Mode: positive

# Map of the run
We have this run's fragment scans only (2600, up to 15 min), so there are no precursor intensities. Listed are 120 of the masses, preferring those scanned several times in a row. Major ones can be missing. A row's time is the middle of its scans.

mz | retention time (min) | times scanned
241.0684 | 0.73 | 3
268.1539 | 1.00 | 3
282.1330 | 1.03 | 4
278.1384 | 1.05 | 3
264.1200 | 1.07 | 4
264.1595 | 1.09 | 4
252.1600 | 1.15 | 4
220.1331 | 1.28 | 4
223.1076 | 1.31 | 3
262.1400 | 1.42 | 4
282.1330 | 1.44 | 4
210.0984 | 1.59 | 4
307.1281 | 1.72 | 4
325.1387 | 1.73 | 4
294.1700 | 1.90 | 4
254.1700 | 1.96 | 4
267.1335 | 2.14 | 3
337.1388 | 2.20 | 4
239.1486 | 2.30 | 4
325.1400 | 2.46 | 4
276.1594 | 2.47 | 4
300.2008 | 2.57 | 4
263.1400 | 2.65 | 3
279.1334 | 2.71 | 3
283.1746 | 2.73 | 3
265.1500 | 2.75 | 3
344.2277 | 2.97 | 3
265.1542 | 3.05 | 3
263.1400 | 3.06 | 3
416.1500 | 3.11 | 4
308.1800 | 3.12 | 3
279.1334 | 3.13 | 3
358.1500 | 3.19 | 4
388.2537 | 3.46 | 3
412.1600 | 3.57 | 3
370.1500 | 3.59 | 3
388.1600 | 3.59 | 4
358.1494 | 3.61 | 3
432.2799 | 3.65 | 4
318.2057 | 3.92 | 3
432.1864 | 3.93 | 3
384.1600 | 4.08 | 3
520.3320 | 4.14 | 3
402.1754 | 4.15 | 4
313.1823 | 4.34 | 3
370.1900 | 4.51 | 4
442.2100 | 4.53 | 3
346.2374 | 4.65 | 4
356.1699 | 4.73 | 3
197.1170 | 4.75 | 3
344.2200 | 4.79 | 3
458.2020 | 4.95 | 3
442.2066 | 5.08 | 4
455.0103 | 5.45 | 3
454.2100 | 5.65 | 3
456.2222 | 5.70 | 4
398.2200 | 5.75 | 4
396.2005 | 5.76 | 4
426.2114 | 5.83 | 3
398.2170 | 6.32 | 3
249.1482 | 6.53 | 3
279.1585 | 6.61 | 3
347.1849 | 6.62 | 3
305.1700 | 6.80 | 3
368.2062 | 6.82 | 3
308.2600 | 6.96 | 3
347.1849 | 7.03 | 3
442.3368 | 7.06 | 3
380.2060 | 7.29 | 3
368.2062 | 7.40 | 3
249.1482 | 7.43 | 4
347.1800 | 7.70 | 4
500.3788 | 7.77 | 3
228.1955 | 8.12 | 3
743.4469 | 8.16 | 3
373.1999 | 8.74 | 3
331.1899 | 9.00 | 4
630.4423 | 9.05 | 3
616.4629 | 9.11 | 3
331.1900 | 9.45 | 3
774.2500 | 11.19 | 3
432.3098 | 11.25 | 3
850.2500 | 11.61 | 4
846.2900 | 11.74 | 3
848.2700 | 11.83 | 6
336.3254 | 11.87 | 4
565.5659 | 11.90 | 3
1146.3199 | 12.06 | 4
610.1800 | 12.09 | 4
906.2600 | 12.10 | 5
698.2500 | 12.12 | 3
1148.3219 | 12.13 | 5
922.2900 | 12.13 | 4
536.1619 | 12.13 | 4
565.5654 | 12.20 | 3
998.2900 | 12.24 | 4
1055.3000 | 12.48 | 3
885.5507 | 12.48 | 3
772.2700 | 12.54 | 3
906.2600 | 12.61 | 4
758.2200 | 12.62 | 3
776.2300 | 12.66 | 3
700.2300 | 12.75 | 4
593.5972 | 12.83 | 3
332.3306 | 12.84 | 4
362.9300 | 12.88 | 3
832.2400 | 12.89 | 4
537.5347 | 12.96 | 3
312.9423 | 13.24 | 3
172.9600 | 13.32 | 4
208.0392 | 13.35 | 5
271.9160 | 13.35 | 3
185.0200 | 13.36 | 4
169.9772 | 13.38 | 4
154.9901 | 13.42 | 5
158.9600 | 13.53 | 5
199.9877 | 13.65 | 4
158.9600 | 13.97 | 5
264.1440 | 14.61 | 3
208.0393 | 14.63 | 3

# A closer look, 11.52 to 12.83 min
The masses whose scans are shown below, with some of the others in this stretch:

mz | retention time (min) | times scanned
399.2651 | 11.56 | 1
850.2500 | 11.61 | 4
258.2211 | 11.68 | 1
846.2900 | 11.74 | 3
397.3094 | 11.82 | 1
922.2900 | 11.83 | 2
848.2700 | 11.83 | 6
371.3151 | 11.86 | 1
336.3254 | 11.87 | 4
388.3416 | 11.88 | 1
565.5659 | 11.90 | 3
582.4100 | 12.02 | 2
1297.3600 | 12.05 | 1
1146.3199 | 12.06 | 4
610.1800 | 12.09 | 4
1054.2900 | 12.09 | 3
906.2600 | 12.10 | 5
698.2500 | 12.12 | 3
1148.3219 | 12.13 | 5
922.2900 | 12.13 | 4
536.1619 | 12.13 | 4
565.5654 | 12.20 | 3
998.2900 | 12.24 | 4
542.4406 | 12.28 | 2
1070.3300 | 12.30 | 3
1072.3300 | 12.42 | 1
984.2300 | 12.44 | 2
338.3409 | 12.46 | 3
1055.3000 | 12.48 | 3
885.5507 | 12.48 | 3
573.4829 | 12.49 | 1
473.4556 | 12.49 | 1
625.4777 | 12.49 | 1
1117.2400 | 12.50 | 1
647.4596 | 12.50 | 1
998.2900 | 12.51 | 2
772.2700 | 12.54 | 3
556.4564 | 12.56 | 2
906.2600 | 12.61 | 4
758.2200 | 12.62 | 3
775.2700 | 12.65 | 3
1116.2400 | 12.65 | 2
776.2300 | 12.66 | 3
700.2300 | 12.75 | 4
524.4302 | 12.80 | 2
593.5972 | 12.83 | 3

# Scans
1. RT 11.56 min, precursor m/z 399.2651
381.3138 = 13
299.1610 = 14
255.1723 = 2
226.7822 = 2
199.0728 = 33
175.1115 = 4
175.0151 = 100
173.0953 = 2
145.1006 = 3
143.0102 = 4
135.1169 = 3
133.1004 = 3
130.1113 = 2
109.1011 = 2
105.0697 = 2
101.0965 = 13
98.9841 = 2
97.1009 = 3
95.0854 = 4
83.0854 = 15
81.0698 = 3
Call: C22H40O4P+; most likely C22H39O4P as [M+H]+. No structure assigned.
Peak formulas, by exact mass:
m/z 83.0854 C6H11+
m/z 101.0965 C6H13O+
m/z 175.0151 C6H8O4P+
Ranked candidates for C22H39O4P [M+H]+:
bis(2-ethylhexyl) phenyl phosphate, CCCCC(CC)COP(=O)(OCC(CC)CCCC)Oc1ccccc1, p=0.19
bis(6-methylheptyl) phenyl phosphate, CC(C)CCCCCOP(=O)(OCCCCCC(C)C)Oc1ccccc1, p=0.17
dioctyl phenyl phosphate, CCCCCCCCOP(=O)(OCCCCCCCC)Oc1ccccc1, p=0.10
hexadecyl phenyl hydrogen phosphate, CCCCCCCCCCCCCCCCOP(=O)(O)Oc1ccccc1, p=0.04
phenyl bis(2,4,4-trimethylpentan-2-yl) phosphate, CC(C)(C)CC(C)(C)OP(=O)(Oc1ccccc1)OC(C)(C)CC(C)(C)C, p=0.03
not listed, p=0.47

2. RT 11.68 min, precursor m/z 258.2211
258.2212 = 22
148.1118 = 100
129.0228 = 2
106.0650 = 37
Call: C18H28N+; most likely C18H27N as [M+H]+. No structure assigned.
Peak formulas, by exact mass:
m/z 106.0650 C7H8N+
m/z 148.1118 C10H14N+
m/z 258.2212 C18H28N+ (precursor)

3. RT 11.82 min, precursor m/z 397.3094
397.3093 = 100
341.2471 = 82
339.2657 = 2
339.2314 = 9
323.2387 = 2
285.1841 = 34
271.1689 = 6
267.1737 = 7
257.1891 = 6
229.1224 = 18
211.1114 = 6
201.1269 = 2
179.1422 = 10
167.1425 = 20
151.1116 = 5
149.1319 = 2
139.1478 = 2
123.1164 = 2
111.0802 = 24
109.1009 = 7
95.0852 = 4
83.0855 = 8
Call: Best ion formula, uncertain: C27H41O2+.
Peak formulas, by exact mass:
m/z 83.0855 C6H11+
m/z 95.0852 C7H11+
m/z 109.1009 C8H13+
m/z 111.0802 C7H11O+
m/z 151.1116 C10H15O+
m/z 167.1425 C11H19O+
m/z 179.1422 C12H19O+
m/z 211.1114 C15H15O+
m/z 229.1224 C15H17O2+
m/z 257.1891 C18H25O+
m/z 267.1737 C19H23O+
m/z 271.1689 C18H23O2+
m/z 285.1841 C19H25O2+
m/z 339.2314 C23H31O2+
m/z 341.2471 C23H33O2+
m/z 397.3093 C27H41O2+ (precursor)

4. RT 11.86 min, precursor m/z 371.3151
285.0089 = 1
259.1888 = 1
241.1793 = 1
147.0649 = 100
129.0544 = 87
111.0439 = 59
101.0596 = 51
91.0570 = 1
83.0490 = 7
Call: Level 2: Di(2-ethylhexyl) adipate | C22H42O4 | [M+H]+ | CCCCC(CC)COC(=O)CCCCC(=O)OCC(CC)CCCC.
Peak formulas, by exact mass:
m/z 101.0596 C5H9O2+
m/z 111.0439 C6H7O2+
m/z 129.0544 C6H9O3+
m/z 147.0649 C6H11O4+
m/z 241.1793 C14H25O3+ (*C(=O)CCCCC(=O)OCC(CC)CCCC)

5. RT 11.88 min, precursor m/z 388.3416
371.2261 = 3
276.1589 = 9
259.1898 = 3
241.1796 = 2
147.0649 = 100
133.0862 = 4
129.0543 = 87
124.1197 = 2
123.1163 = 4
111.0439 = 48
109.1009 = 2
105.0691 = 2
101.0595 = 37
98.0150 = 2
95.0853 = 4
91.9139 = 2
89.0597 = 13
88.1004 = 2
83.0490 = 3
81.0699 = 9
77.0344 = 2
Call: Comes out with scan 4, and together they fit one molecule, C22H42O4, as [M+H]+ there and [M+NH4]+ here. [M+NH4]+ of C22H42O4: Di(2-ethylhexyl) adipate, CCCCC(CC)COC(=O)CCCCC(=O)OCC(CC)CCCC.
Peak formulas, by exact mass:
m/z 81.0699 C6H9+
m/z 101.0595 C5H9O2+
m/z 111.0439 C6H7O2+
m/z 129.0543 C6H9O3+
m/z 147.0649 C6H11O4+
Ranked candidates for C22H42O4 [M+NH4]+:
Di(2-ethylhexyl) adipate, CCCCC(CC)COC(=O)CCCCC(=O)OCC(CC)CCCC, p=0.90
not listed, p=0.10

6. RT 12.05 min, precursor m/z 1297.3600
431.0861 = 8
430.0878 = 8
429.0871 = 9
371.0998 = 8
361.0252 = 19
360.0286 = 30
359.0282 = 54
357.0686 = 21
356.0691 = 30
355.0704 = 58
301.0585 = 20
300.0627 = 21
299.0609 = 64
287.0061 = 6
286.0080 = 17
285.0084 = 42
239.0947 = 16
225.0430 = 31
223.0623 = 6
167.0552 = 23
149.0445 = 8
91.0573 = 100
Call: Likely siloxane background ion.

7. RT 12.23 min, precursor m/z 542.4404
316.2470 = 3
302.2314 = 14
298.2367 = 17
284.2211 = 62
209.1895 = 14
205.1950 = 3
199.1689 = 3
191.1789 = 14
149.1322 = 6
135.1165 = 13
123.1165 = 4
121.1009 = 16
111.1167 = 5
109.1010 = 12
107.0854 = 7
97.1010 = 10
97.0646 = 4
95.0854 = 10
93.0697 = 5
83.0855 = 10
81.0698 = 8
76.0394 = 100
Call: Composition C31H60NO6+; not identified further. Class: Carboxylic acids and derivatives.
Peak formulas, by exact mass:
m/z 76.0394 C2H6NO2+
m/z 81.0698 C6H9+
m/z 83.0855 C6H11+
m/z 93.0697 C7H9+
m/z 95.0854 C7H11+
m/z 97.1010 C7H13+
m/z 107.0854 C8H11+
m/z 109.1010 C8H13+
m/z 111.1167 C8H15+
m/z 121.1009 C9H13+
m/z 135.1165 C10H15+
m/z 149.1322 C11H17+
m/z 191.1789 C14H23+
m/z 209.1895 C14H25O+
m/z 284.2211 C16H30NO3+
m/z 298.2367 C17H32NO3+
m/z 302.2314 C16H32NO4+

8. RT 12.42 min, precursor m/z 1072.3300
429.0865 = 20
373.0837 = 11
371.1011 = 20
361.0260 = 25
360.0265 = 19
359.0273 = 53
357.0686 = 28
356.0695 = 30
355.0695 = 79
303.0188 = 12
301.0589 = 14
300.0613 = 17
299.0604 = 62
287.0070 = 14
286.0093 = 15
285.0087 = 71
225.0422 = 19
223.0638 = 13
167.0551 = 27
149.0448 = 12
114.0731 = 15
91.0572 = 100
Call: Likely siloxane background ion.

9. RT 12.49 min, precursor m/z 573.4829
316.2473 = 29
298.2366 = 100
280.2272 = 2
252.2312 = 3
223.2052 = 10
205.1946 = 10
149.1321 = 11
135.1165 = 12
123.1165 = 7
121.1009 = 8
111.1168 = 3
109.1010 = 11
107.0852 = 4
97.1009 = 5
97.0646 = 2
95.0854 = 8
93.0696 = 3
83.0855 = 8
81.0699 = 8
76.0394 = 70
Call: Composition C32H65N2O6+; not identified further.
Peak formulas, by exact mass:
m/z 76.0394 C2H6NO2+
m/z 81.0699 C6H9+
m/z 83.0855 C6H11+
m/z 95.0854 C7H11+
m/z 97.1009 C7H13+
m/z 109.1010 C8H13+
m/z 121.1009 C9H13+
m/z 123.1165 C9H15+
m/z 135.1165 C10H15+
m/z 149.1321 C11H17+
m/z 205.1946 C15H25+
m/z 223.2052 C15H27O+
m/z 298.2366 C17H32NO3+
m/z 316.2473 C17H34NO4+

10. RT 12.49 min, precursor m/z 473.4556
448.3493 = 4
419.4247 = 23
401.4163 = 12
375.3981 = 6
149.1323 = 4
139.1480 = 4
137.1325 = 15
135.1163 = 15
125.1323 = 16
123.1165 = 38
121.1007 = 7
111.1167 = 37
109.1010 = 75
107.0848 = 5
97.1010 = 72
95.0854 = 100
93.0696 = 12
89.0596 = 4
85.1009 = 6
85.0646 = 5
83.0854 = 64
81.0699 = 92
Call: C29H61O4+; most likely C29H60O4 as [M+H]+. No structure assigned. Class: Fatty Acyls.
Peak formulas, by exact mass:
m/z 81.0699 C6H9+
m/z 83.0854 C6H11+
m/z 85.0646 C5H9O+
m/z 85.1009 C6H13+
m/z 93.0696 C7H9+
m/z 95.0854 C7H11+
m/z 97.1010 C7H13+
m/z 107.0848 C8H11+
m/z 109.1010 C8H13+
m/z 111.1167 C8H15+
m/z 121.1007 C9H13+
m/z 123.1165 C9H15+
m/z 125.1323 C9H17+
m/z 135.1163 C10H15+
m/z 137.1325 C10H17+
m/z 139.1480 C10H19+
m/z 149.1323 C11H17+
m/z 375.3981 C27H51+
m/z 419.4247 C29H55O+

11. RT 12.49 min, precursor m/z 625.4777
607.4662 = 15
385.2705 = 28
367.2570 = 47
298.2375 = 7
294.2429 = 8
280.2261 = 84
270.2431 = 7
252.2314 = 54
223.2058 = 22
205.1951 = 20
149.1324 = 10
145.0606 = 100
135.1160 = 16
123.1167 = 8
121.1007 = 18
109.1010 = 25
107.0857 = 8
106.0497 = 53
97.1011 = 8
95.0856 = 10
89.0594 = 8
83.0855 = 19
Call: C35H65N2O7+; most likely C35H64N2O7 as [M+H]+. No structure assigned.
Peak formulas, by exact mass:
m/z 83.0855 C6H11+
m/z 95.0856 C7H11+
m/z 97.1011 C7H13+
m/z 106.0497 C3H8NO3+
m/z 107.0857 C8H11+
m/z 109.1010 C8H13+
m/z 121.1007 C9H13+
m/z 123.1167 C9H15+
m/z 135.1160 C10H15+
m/z 145.0606 C5H9N2O3+
m/z 149.1324 C11H17+
m/z 205.1951 C15H25+
m/z 223.2058 C15H27O+
m/z 252.2314 C16H30NO+
m/z 270.2431 C16H32NO2+
m/z 280.2261 C17H30NO2+
m/z 294.2429 C18H32NO2+
m/z 298.2375 C17H32NO3+
m/z 607.4662 C35H63N2O6+
Ranked candidates for C35H64N2O7 [M+H]+:
CCCCCC=CCCCCCCCC(=O)OC(CCCCCCC)CCCCCCC(=O)NCC(=O)NC(CO)C(=O)O, p=0.16
CC(C)CCCCCCCC=CCCC(=O)OC(CCCCCCCCCC(C)C)CC(=O)NCC(=O)NC(CO)C(=O)O (in silico), p=0.11
not listed, p=0.73

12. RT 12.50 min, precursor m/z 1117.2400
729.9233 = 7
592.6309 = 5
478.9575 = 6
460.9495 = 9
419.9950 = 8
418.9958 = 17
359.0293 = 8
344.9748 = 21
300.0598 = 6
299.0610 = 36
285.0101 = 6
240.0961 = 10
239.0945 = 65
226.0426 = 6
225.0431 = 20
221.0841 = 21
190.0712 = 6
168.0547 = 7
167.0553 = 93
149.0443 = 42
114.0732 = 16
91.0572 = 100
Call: Fragments with one fitting formula: 168.0547 C10H6N3+, 149.0443 C5H9O5+.

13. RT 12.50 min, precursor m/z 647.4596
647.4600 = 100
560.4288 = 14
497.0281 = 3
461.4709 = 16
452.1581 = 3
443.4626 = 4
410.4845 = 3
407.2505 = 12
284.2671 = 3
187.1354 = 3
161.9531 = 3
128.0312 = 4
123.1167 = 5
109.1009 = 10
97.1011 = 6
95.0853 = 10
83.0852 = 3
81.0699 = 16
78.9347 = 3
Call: Elutes with scan 11, and the two masses fit one molecule, C35H64N2O7, as [M+H]+ there and [M+Na]+ here. The ion is then C35H64N2NaO7+.
Peak formulas, by exact mass:
m/z 81.0699 C6H9+
m/z 83.0852 C6H11+
m/z 95.0853 C7H11+
m/z 97.1011 C7H13+
m/z 109.1009 C8H13+
m/z 123.1167 C9H15+
m/z 128.0312 C3H7NNaO3+
m/z 187.1354 C13H17N+•
m/z 407.2505 C20H36N2NaO5+
m/z 461.4709 C32H61O+
m/z 647.4600 C35H64N2NaO7+ (precursor)

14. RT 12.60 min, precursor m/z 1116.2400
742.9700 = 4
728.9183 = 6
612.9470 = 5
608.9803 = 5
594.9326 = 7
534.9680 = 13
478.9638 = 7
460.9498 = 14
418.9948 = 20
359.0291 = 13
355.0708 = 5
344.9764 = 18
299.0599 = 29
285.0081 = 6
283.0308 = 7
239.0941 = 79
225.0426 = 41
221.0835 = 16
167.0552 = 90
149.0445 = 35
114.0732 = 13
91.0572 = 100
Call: Likely siloxane background ion.

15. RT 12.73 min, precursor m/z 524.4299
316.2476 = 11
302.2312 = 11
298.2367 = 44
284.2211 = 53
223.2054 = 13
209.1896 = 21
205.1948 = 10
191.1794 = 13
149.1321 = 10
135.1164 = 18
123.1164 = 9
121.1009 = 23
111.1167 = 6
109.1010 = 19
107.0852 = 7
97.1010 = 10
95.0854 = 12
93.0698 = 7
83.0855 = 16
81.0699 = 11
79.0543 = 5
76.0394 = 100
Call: Composition C31H58NO5+; not identified further. Class: Carboxylic acids and derivatives.
Peak formulas, by exact mass:
m/z 76.0394 C2H6NO2+
m/z 79.0543 C6H7+
m/z 81.0699 C6H9+
m/z 83.0855 C6H11+
m/z 93.0698 C7H9+
m/z 95.0854 C7H11+
m/z 97.1010 C7H13+
m/z 107.0852 C8H11+
m/z 109.1010 C8H13+
m/z 111.1167 C8H15+
m/z 121.1009 C9H13+
m/z 123.1164 C9H15+
m/z 135.1164 C10H15+
m/z 149.1321 C11H17+
m/z 191.1794 C14H23+
m/z 205.1948 C15H25+
m/z 209.1896 C14H25O+
m/z 223.2054 C15H27O+
m/z 284.2211 C16H30NO3+
m/z 298.2367 C17H32NO3+
m/z 302.2312 C16H32NO4+
m/z 316.2476 C17H34NO4+

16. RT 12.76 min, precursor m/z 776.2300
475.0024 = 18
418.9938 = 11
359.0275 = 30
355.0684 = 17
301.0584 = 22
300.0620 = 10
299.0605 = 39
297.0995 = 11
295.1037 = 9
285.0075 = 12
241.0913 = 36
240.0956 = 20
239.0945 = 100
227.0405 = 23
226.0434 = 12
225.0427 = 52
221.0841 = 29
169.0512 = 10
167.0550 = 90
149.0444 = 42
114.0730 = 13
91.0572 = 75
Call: Likely siloxane background ion.

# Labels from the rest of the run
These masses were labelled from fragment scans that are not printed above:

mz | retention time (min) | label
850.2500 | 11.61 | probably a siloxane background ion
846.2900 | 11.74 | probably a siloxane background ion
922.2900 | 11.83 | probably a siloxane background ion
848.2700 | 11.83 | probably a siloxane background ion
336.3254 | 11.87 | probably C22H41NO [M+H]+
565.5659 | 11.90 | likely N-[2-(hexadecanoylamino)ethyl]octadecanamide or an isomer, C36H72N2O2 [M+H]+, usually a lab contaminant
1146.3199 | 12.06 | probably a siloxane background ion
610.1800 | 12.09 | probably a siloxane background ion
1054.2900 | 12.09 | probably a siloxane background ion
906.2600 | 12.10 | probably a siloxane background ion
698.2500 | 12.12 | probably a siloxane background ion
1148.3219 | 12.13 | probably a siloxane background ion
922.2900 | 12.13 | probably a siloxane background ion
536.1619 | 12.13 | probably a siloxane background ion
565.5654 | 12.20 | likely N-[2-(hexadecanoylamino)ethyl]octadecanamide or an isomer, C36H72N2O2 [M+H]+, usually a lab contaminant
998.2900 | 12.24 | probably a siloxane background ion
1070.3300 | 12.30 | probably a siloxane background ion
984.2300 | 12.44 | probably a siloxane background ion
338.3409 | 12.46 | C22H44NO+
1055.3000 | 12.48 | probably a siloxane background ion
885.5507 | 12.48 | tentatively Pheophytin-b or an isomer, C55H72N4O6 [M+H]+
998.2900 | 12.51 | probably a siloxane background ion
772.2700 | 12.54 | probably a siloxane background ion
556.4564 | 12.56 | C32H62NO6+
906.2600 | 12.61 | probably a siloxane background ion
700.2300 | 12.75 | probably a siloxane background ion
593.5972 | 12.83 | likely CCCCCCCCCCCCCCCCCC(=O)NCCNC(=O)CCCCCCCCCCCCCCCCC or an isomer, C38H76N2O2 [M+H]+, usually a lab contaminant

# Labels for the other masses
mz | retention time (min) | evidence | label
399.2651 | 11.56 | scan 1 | probably C22H39O4P [M+H]+
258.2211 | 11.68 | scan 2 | probably C18H27N [M+H]+
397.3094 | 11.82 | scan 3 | tentatively C27H41O2+
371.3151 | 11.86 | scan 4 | putatively Di(2-ethylhexyl) adipate, C22H42O4 [M+H]+, usually a lab contaminant
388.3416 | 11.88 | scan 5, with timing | probably [M+NH4]+ of the molecule that gives 371.3151 (putatively Di(2-ethylhexyl) adipate), usually a lab contaminant
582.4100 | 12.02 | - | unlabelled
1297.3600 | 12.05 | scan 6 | probably a siloxane background ion
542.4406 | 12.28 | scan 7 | C31H60NO6+
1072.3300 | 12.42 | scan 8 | probably a siloxane background ion
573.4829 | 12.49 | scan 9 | C32H65N2O6+
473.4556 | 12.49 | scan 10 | probably C29H60O4 [M+H]+
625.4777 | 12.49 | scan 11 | probably C35H64N2O7 [M+H]+
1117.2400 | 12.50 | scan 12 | unlabelled
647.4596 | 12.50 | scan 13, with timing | probably [M+Na]+ of the molecule that gives 625.4777 (C35H64N2O7)
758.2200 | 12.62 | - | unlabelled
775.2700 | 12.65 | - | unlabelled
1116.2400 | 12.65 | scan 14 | probably a siloxane background ion
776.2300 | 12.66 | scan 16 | probably a siloxane background ion
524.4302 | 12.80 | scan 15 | C31H58NO5+

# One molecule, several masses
- At 11.86 min, 2 masses probably come from one molecule, putatively Di(2-ethylhexyl) adipate (C22H42O4), usually a lab contaminant: 371.3151 [M+H]+ and 388.3416 [M+NH4]+.
- At 12.49 min, 2 masses probably come from one molecule, C35H64N2O7: 625.4777 [M+H]+ and 647.4596 [M+Na]+.